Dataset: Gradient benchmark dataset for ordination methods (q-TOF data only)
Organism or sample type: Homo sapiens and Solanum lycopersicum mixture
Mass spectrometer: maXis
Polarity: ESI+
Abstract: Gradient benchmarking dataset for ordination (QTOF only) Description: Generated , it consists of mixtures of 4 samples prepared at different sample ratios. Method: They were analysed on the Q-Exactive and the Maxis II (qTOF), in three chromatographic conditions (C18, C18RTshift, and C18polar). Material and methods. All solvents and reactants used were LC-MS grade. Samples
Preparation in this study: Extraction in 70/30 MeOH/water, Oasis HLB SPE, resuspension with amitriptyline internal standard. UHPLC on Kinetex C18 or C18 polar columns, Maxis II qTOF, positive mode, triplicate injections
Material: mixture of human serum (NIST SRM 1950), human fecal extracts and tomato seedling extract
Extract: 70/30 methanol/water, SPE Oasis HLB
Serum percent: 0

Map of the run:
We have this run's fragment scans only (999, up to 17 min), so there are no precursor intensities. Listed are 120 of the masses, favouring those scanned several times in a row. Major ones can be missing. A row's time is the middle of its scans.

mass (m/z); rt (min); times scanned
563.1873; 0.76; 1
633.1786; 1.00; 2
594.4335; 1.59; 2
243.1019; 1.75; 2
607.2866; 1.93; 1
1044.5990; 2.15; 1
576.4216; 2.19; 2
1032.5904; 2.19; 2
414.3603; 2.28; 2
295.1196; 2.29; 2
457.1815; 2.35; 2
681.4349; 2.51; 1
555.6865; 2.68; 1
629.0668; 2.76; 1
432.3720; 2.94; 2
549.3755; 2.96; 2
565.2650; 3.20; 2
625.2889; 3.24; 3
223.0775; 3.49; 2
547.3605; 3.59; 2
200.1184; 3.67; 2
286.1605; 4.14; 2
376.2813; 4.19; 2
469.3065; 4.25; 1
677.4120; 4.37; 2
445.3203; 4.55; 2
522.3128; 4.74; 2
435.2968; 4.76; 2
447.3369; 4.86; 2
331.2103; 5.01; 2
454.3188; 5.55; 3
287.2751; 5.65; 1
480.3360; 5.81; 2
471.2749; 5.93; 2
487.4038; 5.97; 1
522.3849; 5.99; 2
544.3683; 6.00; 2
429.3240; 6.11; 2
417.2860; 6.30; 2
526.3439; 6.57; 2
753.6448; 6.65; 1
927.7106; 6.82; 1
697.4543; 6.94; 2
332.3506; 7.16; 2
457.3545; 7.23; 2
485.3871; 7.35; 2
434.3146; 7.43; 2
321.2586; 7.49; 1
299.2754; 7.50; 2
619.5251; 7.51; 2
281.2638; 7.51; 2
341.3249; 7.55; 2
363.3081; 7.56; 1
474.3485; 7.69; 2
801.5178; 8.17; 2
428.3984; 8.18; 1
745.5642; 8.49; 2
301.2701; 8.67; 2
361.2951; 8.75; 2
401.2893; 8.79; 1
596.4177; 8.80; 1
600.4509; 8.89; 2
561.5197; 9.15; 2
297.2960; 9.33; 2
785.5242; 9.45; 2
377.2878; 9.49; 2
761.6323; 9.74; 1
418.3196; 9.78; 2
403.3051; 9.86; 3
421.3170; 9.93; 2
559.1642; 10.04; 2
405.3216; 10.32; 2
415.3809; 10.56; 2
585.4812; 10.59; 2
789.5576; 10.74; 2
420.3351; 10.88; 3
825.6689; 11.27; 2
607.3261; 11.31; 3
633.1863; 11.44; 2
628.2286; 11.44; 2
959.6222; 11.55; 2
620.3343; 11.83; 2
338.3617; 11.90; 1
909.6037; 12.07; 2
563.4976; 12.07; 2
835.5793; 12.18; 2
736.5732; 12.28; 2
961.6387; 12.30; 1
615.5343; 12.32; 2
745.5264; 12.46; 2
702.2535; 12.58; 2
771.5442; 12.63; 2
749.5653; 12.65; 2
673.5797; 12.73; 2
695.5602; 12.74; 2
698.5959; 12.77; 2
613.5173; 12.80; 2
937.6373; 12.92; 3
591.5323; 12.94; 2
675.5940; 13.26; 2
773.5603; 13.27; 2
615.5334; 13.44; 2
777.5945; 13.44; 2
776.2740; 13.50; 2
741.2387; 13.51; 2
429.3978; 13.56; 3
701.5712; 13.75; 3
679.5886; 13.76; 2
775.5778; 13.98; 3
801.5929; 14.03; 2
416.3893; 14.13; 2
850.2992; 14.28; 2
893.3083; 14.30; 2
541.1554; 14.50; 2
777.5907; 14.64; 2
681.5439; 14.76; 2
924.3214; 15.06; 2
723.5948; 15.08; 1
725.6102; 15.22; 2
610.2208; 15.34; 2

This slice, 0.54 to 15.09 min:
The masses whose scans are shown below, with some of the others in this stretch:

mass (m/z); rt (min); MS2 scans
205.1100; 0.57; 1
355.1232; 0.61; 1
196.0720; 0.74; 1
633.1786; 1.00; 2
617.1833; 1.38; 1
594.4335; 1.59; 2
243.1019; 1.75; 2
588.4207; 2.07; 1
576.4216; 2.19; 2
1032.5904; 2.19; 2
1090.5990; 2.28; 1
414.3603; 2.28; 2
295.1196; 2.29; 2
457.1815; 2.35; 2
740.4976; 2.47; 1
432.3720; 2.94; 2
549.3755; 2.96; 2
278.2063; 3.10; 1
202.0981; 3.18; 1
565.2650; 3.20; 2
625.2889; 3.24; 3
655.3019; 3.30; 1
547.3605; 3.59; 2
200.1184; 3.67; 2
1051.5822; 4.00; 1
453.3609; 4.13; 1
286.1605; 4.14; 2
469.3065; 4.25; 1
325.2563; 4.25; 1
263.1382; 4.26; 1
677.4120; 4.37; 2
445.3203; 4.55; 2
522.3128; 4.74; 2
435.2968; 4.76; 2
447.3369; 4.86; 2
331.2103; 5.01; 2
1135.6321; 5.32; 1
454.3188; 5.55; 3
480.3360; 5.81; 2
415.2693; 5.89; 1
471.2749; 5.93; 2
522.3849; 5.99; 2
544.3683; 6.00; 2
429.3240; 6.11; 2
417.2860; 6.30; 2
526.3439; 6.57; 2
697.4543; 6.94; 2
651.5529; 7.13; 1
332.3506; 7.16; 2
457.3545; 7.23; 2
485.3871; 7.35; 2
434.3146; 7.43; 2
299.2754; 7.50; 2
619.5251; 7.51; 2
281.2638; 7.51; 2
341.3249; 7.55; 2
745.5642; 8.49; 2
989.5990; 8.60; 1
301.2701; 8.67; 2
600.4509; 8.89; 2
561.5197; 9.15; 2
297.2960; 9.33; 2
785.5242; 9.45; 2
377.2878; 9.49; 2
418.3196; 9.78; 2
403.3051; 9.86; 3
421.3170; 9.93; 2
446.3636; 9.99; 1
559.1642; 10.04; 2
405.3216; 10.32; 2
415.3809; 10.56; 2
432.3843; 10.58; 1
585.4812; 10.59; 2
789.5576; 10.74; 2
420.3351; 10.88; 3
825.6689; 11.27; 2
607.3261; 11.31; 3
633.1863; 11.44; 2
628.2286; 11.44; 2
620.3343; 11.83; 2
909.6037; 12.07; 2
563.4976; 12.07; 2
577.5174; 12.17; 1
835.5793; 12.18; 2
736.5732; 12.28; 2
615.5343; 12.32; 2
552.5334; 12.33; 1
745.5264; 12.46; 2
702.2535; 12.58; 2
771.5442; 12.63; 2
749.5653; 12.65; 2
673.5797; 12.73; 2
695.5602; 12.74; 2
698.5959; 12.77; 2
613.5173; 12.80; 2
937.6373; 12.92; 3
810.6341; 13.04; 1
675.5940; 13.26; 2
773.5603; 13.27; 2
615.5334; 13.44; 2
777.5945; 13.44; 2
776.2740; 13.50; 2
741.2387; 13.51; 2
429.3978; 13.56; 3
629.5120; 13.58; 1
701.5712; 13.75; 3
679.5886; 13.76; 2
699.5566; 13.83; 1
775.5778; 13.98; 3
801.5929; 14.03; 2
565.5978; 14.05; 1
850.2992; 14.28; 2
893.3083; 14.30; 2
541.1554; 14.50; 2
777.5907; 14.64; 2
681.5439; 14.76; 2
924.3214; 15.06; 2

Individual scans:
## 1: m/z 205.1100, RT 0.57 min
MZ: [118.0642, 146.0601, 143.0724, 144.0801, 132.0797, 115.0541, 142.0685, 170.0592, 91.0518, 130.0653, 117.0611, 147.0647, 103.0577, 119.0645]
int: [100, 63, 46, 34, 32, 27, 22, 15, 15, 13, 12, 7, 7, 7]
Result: Reads as calcium adduct ion (CaC6H19N3O2+).

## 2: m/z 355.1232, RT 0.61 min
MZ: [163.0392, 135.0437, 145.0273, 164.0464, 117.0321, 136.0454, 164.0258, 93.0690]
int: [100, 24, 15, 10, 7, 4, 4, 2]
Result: Ion C20H19O6+, likely [M+H]+ of C20H18O6; structure open. Class: Cinnamic acids and derivatives.
Possible structures for C20H18O6 [M+H]+ (probability):
  COc1cc(C=CC(=O)CC(=O)C=Cc2ccc(O)c(O)c2)ccc1O (0.40)
  O=C(C=Cc1ccc(O)c(O)c1)OCC(=O)OCC=Cc1ccccc1 (in silico) (0.03)
  something else (0.57)
Peaks:
  117.0321: C8H5O+
  135.0437: C8H7O2+
  145.0273: C9H5O2+
  163.0392: C9H7O3+ (loss of C11H12O3)

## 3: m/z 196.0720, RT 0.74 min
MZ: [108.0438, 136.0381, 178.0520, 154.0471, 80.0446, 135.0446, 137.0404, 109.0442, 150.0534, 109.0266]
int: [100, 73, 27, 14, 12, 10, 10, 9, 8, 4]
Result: Tentative composition C8H10N3O3+.
Possible structures for C8H9N3O3 [M+H]+ (probability):
  NC(=O)NC(=O)c1cc(N)ccc1O (in silico) (0.13)
  something else (0.87)
Peaks:
  108.0438: C6H6NO+ (loss of C2H4N2O2)
  136.0381: C7H6NO2+ (loss of CH4N2O)

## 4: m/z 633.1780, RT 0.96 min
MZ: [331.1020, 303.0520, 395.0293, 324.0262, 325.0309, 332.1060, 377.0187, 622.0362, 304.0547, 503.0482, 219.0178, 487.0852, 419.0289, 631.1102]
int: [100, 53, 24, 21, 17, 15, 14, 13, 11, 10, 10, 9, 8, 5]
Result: Tentative composition C28H34NaO15+. A better scan would help confirm this.
Possible structures for C28H34O15 [M+Na]+ (probability):
  Hesperidin, COc1ccc(C2CC(=O)c3c(O)cc(OC4OC(COC5OC(C)C(O)C(O)C5O)C(O)C(O)C4O)cc3O2)cc1O (0.17)
  something else (0.83)
Peaks:
  419.0289: C18H11O12+
  487.0852: C21H20NaO12+ (loss of C7H14O3)
  503.0482: C20H16NaO14+ (loss of C8H18O)

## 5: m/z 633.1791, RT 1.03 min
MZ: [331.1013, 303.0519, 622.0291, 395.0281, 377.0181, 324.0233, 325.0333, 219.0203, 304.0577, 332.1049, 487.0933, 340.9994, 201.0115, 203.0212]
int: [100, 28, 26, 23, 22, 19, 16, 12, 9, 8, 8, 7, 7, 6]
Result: Tentative composition C28H34NaO15+.
Possible structures for C28H34O15 [M+Na]+ (probability):
  Hesperidin, COc1ccc(C2CC(=O)c3c(O)cc(OC4OC(COC5OC(C)C(O)C(O)C5O)C(O)C(O)C4O)cc3O2)cc1O (0.24)
  Clematin, COc1cc(C2CC(=O)c3c(O)cc(OC4OC(COC5OC(C)C(O)C(O)C5O)C(O)C(O)C4O)cc3O2)ccc1O (0.03)
  something else (0.73)
Peaks:
  303.0519: C15H11O7+
  377.0181: C16H9O11+
  395.0281: C16H11O12+

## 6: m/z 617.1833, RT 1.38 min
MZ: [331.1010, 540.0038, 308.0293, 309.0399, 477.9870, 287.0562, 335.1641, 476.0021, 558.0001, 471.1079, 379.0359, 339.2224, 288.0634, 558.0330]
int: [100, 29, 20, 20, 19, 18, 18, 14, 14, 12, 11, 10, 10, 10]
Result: Tentative composition C28H34NaO14+.
Peaks:
  287.0562: C15H11O6+

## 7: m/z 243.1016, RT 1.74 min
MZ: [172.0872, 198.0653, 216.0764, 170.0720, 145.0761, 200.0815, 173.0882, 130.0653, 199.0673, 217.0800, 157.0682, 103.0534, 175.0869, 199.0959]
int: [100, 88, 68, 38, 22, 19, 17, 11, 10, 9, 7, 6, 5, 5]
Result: Ion C11H11N6O+, likely [M+H]+ of C11H10N6O; structure open.
Peaks:
  145.0761: C9H9N2+ (loss of C2H2N4O)
  170.0720: C10H8N3+ (loss of CH3N3O)
  172.0872: C10H10N3+ (loss of CHN3O)

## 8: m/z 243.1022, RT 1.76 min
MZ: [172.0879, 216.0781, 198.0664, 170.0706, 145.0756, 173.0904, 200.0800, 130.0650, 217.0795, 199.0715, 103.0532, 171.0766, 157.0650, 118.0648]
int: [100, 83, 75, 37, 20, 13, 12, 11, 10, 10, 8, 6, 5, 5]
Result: Ion C11H11N6O+, likely [M+H]+ of C11H10N6O; structure open.
Peaks:
  118.0648: C8H8N+ (loss of C3H3N5O)
  145.0756: C9H9N2+ (loss of C2H2N4O)
  170.0706: C10H8N3+ (loss of CH3N3O)
  172.0879: C10H10N3+ (loss of CHN3O)

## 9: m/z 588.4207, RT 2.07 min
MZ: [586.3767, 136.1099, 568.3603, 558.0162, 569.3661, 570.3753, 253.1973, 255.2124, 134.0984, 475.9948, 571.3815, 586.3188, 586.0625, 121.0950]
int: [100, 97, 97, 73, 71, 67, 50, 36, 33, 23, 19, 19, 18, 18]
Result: Tentative composition C30H58N3O8+. Another ion of the same compound would help confirm this. Much of the strong signal is not assigned to this ion.

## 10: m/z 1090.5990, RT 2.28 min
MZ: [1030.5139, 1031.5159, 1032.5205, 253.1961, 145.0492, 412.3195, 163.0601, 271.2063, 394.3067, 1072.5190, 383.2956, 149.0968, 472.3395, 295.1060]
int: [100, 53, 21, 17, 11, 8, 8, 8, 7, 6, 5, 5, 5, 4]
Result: Tentative composition C55H89NNaO19+.
Peaks:
  145.0492: C6H9O4+
  149.0968: C10H13O+
  163.0601: C6H11O5+
  253.1961: C19H25+
  271.2063: C19H27O+
  1031.5159: C52H80NaO19+ (loss of C3H9N)

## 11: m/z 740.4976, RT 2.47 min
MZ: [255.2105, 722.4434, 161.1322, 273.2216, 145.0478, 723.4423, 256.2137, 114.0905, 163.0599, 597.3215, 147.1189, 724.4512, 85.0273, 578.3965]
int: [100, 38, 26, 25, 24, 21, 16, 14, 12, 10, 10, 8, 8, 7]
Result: Tentative composition C40H70NO11+.
Peaks:
  85.0273: C4H5O2+
  114.0905: C6H12NO+
  145.0478: C6H9O4+
  161.1322: C12H17+
  163.0599: C6H11O5+
  255.2105: C19H27+
  273.2216: C19H29O+
  597.3215: C31H49O11+ (loss of C9H21N)

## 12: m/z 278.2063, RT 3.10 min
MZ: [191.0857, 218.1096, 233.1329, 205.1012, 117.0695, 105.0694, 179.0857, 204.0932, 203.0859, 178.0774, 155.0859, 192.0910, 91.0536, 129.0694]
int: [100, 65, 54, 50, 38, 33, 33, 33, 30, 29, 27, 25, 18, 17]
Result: Reads as calcium adduct ion (CaC12H32NO3+).

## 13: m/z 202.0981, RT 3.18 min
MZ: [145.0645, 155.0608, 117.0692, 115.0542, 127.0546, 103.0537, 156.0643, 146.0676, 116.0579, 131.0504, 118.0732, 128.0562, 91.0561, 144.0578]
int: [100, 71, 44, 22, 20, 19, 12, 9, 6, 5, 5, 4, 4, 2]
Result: The ion is C11H12N3O+.
Peaks:
  103.0537: C8H7+ (loss of C3H5N3O)
  115.0542: C9H7+ (loss of C2H5N3O)
  117.0692: C9H9+ (loss of C2H3N3O)
  127.0546: C10H7+ (loss of CH5N3O)
  131.0504: C9H7O+ (loss of C2H5N3)
  145.0645: C10H9O+ (loss of CH3N3)
  155.0608: C10H7N2+ (loss of CH5NO)

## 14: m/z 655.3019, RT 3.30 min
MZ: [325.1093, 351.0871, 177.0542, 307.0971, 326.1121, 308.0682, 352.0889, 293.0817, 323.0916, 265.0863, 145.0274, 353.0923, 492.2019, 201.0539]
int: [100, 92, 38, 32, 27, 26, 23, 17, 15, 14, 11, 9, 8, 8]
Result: Tentative composition C38H43N2O8+.
Peaks:
  145.0274: C9H5O2+
  177.0542: C10H9O3+
  201.0539: C12H9O3+
  265.0863: C17H13O3+
  293.0817: C18H13O4+
  307.0971: C19H15O4+
  323.0916: C19H15O5+
  351.0871: C20H15O6+
  492.2019: C28H30NO7+ (loss of C10H13NO)

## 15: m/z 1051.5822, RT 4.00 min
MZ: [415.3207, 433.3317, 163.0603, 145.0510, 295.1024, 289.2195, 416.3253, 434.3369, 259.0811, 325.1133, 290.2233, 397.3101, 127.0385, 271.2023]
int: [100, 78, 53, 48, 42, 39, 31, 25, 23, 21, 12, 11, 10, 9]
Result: Tentatively Tomatine, CC1CCC2(NC1)OC1CC3C4CCC5CC(OC6OC(CO)C(OC7OC(CO)C(O)C(OC8OCC(O)C(O)C8O)C7OC7OC(CO)C(O)C(O)C7O)C(O)C6O)CCC5(C)C4CCC3(C)C1C2C or a related isomer (C50H83NO21, [M+NH4]+).
Peaks:
  127.0385: C6H7O3+
  145.0510: C6H9O4+
  163.0603: C6H11O5+
  259.0811: C11H15O7+
  295.1024: C11H19O9+
  325.1133: C12H21O10+

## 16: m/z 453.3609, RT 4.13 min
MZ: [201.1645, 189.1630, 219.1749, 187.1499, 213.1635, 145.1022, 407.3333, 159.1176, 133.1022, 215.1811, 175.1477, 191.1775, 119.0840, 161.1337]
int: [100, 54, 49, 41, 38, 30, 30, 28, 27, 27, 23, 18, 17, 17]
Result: Tentatively 5beta-cholestane-3alpha,7alpha,12alpha,24,26-pentol, CC(CO)C(O)CCC(C)C1CCC2C3C(O)CC4CC(O)CCC4(C)C3CC(O)C12C or a related isomer (C27H48O5, [M+H]+). Class: Steroids and steroid derivatives.
Peaks:
  119.0840: C9H11+
  133.1022: C10H13+
  145.1022: C11H13+
  159.1176: C12H15+
  161.1337: C12H17+
  175.1477: C13H19+
  187.1499: C14H19+
  189.1630: C14H21+
  191.1775: C14H23+
  201.1645: C15H21+
  213.1635: C16H21+
  215.1811: C16H23+
  219.1749: C15H23O+

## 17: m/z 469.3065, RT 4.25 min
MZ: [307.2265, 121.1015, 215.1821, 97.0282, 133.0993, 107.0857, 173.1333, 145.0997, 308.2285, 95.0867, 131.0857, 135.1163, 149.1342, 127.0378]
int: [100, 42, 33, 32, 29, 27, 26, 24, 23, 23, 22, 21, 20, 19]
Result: Tentative composition C28H41N2O4+.
Peaks:
  95.0867: C7H11+
  97.0282: C5H5O2+
  107.0857: C8H11+
  121.1015: C9H13+
  127.0378: C6H7O3+
  131.0857: C10H11+
  133.0993: C10H13+
  135.1163: C10H15+
  145.0997: C11H13+
  149.1342: C11H17+
  173.1333: C13H17+
  307.2265: C19H31O3+ (loss of C9H10N2O)

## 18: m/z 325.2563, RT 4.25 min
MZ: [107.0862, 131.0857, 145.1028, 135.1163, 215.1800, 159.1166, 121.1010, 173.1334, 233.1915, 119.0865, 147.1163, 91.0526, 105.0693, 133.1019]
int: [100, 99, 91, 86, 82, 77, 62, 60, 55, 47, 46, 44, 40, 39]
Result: Tentative composition C23H33O+. The call may need more than this one scan.
Peaks:
  91.0526: C7H7+
  105.0693: C8H9+
  107.0862: C8H11+
  119.0865: C9H11+
  121.1010: C9H13+
  131.0857: C10H11+ (loss of C13H22O)
  133.1019: C10H13+ (loss of C13H20O)
  135.1163: C10H15+ (loss of C13H18O)
  145.1028: C11H13+ (loss of C12H20O)
  147.1163: C11H15+ (loss of C12H18O)
  159.1166: C12H15+ (loss of C11H18O)
  173.1334: C13H17+ (loss of C10H16O)
  215.1800: C16H23+ (loss of C7H10O)
  233.1915: C16H25O+ (loss of C7H8)

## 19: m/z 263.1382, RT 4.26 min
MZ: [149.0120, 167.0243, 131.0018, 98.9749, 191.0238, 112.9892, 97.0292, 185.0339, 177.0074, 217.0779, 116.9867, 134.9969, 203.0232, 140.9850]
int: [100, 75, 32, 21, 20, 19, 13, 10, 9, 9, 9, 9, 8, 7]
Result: Likely metal adduct ion.

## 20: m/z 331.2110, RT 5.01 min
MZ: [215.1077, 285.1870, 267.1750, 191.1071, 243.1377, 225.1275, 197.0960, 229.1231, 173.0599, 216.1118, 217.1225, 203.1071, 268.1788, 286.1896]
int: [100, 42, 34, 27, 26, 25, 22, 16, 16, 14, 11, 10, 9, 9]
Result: Tentative composition C17H31O6+. The call may need more than this one scan. Much of the strong signal is not assigned to this ion.

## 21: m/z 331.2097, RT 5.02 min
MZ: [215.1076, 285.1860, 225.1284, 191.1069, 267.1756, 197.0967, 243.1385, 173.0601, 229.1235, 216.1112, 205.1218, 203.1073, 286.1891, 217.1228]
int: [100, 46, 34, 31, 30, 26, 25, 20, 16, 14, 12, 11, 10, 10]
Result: Tentative composition C17H31O6+. The call may need more than this one scan. Much of the strong signal is not assigned to this ion.

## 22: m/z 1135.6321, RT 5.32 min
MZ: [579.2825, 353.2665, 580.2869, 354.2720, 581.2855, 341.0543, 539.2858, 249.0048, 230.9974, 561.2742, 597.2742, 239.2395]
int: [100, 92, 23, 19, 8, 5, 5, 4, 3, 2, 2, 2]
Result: Tentative composition C52H101N2O20P2+. Another ion of the same compound would help confirm this. Much of the strong signal is not assigned to this ion.

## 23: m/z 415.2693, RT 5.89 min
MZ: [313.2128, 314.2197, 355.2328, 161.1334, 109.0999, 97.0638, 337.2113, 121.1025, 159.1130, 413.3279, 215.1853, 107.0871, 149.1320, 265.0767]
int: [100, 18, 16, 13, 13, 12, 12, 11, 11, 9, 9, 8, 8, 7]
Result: Tentative composition C21H36N4NaO3+. Another ion of the same compound would help confirm this.
Peaks:
  107.0871: C8H11+
  121.1025: C9H13+
  149.1320: C11H17+
  161.1334: C12H17+
  215.1853: C10H23N4O+
  313.2128: C19H30NaO2+ (loss of C2H6N4O)
  355.2328: C20H32N2NaO2+ (loss of CH4N2O)

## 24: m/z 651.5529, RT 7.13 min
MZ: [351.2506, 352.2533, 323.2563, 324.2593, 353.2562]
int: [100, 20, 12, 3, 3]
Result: Tentative composition C38H76NaO6+. A better scan would help confirm this.

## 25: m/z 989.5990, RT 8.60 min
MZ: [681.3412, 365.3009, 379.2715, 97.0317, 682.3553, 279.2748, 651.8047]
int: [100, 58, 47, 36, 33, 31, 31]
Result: Tentative composition C48H95O16P2+. Another ion of the same compound would help confirm this.

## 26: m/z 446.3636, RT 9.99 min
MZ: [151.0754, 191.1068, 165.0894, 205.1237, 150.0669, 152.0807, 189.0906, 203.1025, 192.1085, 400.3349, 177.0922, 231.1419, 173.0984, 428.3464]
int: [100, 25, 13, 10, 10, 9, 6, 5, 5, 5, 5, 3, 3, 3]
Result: The ion is C28H48NO3+.
Peaks:
  151.0754: C9H11O2+
  165.0894: C10H13O2+
  177.0922: C11H13O2+
  189.0906: C12H13O2+
  191.1068: C12H15O2+
  205.1237: C13H17O2+

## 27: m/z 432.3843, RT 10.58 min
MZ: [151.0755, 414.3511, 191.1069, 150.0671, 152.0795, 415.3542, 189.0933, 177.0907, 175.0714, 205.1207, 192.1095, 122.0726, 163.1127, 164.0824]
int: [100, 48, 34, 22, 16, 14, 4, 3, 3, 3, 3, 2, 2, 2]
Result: The ion is C28H50NO2+. Class: Prenol lipids.
Possible structures for C28H46O2 [M+NH4]+ (probability):
  CC(C)=CCCC(C)CCCC(C)CCCC1(C)CCc2cc(O)c(C)c(C)c2O1 (0.06)
  CC(C)=CCCC(C)CCCC(C)CCCC1(C)CCc2c(C)c(O)cc(C)c2O1 (0.04)
  something else (0.90)
Peaks:
  151.0755: C9H11O2+
  191.1069: C12H15O2+

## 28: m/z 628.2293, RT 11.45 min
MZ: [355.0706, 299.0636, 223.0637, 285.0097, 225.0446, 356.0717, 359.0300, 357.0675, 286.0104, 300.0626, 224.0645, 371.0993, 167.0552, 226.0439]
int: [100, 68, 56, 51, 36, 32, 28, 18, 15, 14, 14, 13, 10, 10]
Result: Likely siloxane background ion.

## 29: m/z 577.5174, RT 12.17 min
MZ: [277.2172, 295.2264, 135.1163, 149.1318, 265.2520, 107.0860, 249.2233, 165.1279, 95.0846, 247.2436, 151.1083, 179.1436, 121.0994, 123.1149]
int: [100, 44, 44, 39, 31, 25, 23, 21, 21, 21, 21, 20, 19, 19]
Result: Tentative composition C35H70NaO4+. The call may need more than this one scan.
Peaks:
  107.0860: C8H11+
  135.1163: C10H15+
  151.1083: C8H16NaO+
  165.1279: C11H17O+
  179.1436: C12H19O+
  247.2436: C18H31+
  249.2233: C17H29O+

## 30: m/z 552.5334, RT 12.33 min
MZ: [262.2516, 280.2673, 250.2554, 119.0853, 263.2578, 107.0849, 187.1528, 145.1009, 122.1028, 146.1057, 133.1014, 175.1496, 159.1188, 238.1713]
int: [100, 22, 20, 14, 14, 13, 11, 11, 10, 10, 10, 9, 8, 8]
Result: Tentative composition C35H70NO3+.
Peaks:
  107.0849: C8H11+
  119.0853: C9H11+
  133.1014: C10H13+
  145.1009: C11H13+
  175.1496: C13H19+
  250.2554: C17H32N+
  262.2516: C18H32N+

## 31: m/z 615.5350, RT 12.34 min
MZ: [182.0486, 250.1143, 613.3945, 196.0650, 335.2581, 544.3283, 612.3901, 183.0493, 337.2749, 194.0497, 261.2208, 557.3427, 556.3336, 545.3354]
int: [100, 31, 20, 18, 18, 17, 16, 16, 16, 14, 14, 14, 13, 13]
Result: Tentative composition C40H71O4+. Much of the strong signal is not assigned to this ion.

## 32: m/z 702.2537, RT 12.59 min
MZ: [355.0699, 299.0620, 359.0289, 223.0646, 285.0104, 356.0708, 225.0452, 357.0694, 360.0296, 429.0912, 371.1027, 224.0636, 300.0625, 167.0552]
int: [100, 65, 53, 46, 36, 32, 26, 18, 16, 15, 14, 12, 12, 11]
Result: Likely siloxane background ion.

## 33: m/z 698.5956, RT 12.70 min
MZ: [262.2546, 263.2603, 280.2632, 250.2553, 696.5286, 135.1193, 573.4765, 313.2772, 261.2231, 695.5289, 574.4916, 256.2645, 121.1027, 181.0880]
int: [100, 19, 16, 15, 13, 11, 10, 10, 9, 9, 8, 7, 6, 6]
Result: Tentative composition C41H80NO7+. A better scan would help confirm this.
Peaks:
  121.1027: C9H13+
  250.2553: C17H32N+
  256.2645: C16H34NO+
  261.2231: C18H29O+
  262.2546: C18H32N+
  280.2632: C18H34NO+
  573.4765: C33H65O7+ (loss of C8H15N)

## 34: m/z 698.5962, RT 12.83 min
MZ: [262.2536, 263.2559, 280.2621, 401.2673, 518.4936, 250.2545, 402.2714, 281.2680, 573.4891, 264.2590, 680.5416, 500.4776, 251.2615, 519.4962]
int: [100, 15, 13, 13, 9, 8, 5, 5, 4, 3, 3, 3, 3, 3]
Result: Tentative composition C41H80NO7+.
Peaks:
  250.2545: C17H32N+
  262.2536: C18H32N+
  280.2621: C18H34NO+
  518.4936: C34H64NO2+ (loss of C7H16O5)

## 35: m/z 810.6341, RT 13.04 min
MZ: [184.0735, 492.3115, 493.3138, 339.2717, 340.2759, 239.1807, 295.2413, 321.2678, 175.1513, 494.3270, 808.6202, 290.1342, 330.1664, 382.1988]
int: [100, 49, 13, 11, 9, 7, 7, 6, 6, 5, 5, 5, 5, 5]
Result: Tentative composition C47H89NO7P+.
Peaks:
  239.1807: C18H23+
  290.1342: C9H25NO7P+
  339.2717: C24H35O+
  492.3115: C24H47NO7P+
  494.3270: C24H49NO7P+

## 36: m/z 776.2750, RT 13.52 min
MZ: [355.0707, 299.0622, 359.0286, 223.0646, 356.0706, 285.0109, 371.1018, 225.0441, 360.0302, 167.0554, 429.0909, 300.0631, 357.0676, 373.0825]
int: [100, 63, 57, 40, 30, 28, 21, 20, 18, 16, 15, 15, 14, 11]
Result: Likely siloxane background ion.

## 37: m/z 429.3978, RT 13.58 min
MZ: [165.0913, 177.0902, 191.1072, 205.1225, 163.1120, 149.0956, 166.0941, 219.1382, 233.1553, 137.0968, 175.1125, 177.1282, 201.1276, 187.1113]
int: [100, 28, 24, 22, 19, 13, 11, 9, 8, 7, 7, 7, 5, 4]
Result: Tentative composition C26H53O4+. The call may need more than this one scan.

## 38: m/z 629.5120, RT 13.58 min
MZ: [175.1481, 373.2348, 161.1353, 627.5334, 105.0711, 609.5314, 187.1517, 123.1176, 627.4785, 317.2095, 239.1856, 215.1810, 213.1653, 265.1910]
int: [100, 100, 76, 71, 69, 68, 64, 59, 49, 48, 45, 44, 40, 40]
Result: Tentative composition C40H69O5+.

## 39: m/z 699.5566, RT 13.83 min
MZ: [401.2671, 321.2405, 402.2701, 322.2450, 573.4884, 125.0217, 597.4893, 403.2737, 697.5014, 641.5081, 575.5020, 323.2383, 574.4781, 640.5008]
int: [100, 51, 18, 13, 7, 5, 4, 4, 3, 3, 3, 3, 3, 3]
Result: Tentative composition C40H76NO8+. What was isolated is the M+1 isotope of that ion.

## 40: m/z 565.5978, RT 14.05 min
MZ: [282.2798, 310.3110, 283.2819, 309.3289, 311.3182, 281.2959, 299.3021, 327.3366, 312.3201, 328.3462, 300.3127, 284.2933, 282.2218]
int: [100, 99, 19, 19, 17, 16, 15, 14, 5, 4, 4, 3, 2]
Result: Ion C37H77N2O+, likely [M+H]+ of C37H76N2O; structure open.
Peaks:
  281.2959: C18H37N2+
  282.2798: C18H36NO+
  299.3021: C18H39N2O+
  309.3289: C20H41N2+
  310.3110: C20H40NO+
  327.3366: C20H43N2O+

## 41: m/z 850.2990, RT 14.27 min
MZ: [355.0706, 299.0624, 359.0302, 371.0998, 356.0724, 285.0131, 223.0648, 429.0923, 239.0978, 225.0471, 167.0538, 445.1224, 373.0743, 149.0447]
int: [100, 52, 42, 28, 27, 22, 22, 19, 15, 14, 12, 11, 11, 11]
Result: Likely siloxane background ion.

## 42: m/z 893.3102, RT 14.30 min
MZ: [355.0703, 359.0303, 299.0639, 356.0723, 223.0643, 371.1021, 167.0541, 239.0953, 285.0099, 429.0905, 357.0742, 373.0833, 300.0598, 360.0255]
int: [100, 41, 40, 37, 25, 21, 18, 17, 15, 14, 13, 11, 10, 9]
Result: Likely siloxane background ion.

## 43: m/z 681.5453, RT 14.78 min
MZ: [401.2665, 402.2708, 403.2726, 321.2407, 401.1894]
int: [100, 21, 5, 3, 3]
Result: Tentative composition C44H73O5+. A better scan would help confirm this.
Peaks:
  401.2665: C25H37O4+

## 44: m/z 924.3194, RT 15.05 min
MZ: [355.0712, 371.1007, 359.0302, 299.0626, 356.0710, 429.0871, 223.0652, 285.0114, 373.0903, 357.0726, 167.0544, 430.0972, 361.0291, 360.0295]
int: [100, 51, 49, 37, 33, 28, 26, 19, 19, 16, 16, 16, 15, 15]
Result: Likely siloxane background ion.

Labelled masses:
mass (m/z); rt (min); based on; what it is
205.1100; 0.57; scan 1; probably a calcium adduct ion
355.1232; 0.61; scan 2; probably C20H18O6 [M+H]+
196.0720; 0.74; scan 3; tentatively C8H10N3O3+
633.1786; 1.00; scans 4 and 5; tentatively C28H34NaO15+
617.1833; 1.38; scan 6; tentatively C28H34NaO14+
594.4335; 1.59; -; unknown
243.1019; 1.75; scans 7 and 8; probably C11H10N6O [M+H]+
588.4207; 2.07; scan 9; tentatively C30H58N3O8+ (the spectrum may be mixed)
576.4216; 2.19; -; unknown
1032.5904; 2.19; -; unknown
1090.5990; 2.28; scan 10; tentatively C55H89NNaO19+
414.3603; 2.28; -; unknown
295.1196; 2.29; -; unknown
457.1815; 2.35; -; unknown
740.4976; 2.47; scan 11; tentatively C40H70NO11+
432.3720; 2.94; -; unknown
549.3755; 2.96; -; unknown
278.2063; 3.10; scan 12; probably a calcium adduct ion
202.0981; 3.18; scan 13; C11H12N3O+
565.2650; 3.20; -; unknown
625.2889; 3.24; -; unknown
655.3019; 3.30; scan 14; tentatively C38H43N2O8+
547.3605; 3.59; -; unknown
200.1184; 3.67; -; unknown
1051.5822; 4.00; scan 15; tentatively Tomatine or an isomer, C50H83NO21 [M+NH4]+
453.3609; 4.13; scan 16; tentatively 5beta-cholestane-3alpha,7alpha,12alpha,24,26-pentol or an isomer, C27H48O5 [M+H]+
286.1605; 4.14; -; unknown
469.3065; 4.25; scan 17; tentatively C28H41N2O4+
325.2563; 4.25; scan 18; tentatively C23H33O+
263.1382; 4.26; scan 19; probably a metal adduct ion
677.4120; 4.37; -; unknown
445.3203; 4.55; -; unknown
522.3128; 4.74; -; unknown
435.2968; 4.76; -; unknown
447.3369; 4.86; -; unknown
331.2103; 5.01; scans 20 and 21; tentatively C17H31O6+ (the spectrum may be mixed)
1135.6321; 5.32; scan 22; tentatively C52H101N2O20P2+ (the spectrum may be mixed)
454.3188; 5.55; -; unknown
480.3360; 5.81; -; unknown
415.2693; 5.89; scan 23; tentatively C21H36N4NaO3+
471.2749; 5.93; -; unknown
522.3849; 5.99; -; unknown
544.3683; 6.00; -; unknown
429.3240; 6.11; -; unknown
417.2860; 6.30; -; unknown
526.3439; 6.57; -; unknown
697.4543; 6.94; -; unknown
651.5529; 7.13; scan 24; tentatively C38H76NaO6+
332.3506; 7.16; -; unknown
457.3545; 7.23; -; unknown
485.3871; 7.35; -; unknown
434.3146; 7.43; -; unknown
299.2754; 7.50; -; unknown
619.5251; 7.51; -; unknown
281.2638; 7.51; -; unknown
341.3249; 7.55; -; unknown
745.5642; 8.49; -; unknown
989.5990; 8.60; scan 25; tentatively C48H95O16P2+
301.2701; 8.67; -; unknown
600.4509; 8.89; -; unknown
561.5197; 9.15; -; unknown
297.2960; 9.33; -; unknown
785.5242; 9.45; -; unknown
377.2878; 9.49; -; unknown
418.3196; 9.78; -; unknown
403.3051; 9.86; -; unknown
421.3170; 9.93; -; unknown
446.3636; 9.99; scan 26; C28H48NO3+
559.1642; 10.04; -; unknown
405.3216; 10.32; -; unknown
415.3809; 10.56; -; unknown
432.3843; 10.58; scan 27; C28H50NO2+
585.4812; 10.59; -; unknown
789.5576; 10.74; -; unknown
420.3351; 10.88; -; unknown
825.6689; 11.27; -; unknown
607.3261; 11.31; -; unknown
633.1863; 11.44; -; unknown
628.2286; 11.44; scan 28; probably a siloxane background ion
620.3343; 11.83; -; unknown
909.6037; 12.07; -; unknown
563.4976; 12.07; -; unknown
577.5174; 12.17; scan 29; tentatively C35H70NaO4+
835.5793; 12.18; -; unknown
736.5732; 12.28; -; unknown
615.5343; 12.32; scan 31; tentatively C40H71O4+ (the spectrum may be mixed)
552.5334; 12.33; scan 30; tentatively C35H70NO3+
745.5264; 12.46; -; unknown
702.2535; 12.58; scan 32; probably a siloxane background ion
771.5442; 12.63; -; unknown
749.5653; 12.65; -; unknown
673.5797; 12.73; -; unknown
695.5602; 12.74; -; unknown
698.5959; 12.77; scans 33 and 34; tentatively C41H80NO7+
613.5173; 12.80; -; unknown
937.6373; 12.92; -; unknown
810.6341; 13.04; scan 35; tentatively C47H89NO7P+
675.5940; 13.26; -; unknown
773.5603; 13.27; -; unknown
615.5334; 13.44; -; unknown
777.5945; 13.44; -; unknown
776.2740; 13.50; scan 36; probably a siloxane background ion
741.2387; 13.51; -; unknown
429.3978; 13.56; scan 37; tentatively C26H53O4+
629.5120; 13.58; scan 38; tentatively C40H69O5+
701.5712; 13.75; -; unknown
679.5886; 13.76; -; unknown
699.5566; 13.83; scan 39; perhaps an isotope peak of C40H76NO8+
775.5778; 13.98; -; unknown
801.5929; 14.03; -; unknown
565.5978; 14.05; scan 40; probably C37H76N2O [M+H]+
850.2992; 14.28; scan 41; probably a siloxane background ion
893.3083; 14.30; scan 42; probably a siloxane background ion
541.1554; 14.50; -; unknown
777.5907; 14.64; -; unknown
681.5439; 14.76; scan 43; tentatively C44H73O5+
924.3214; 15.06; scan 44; probably a siloxane background ion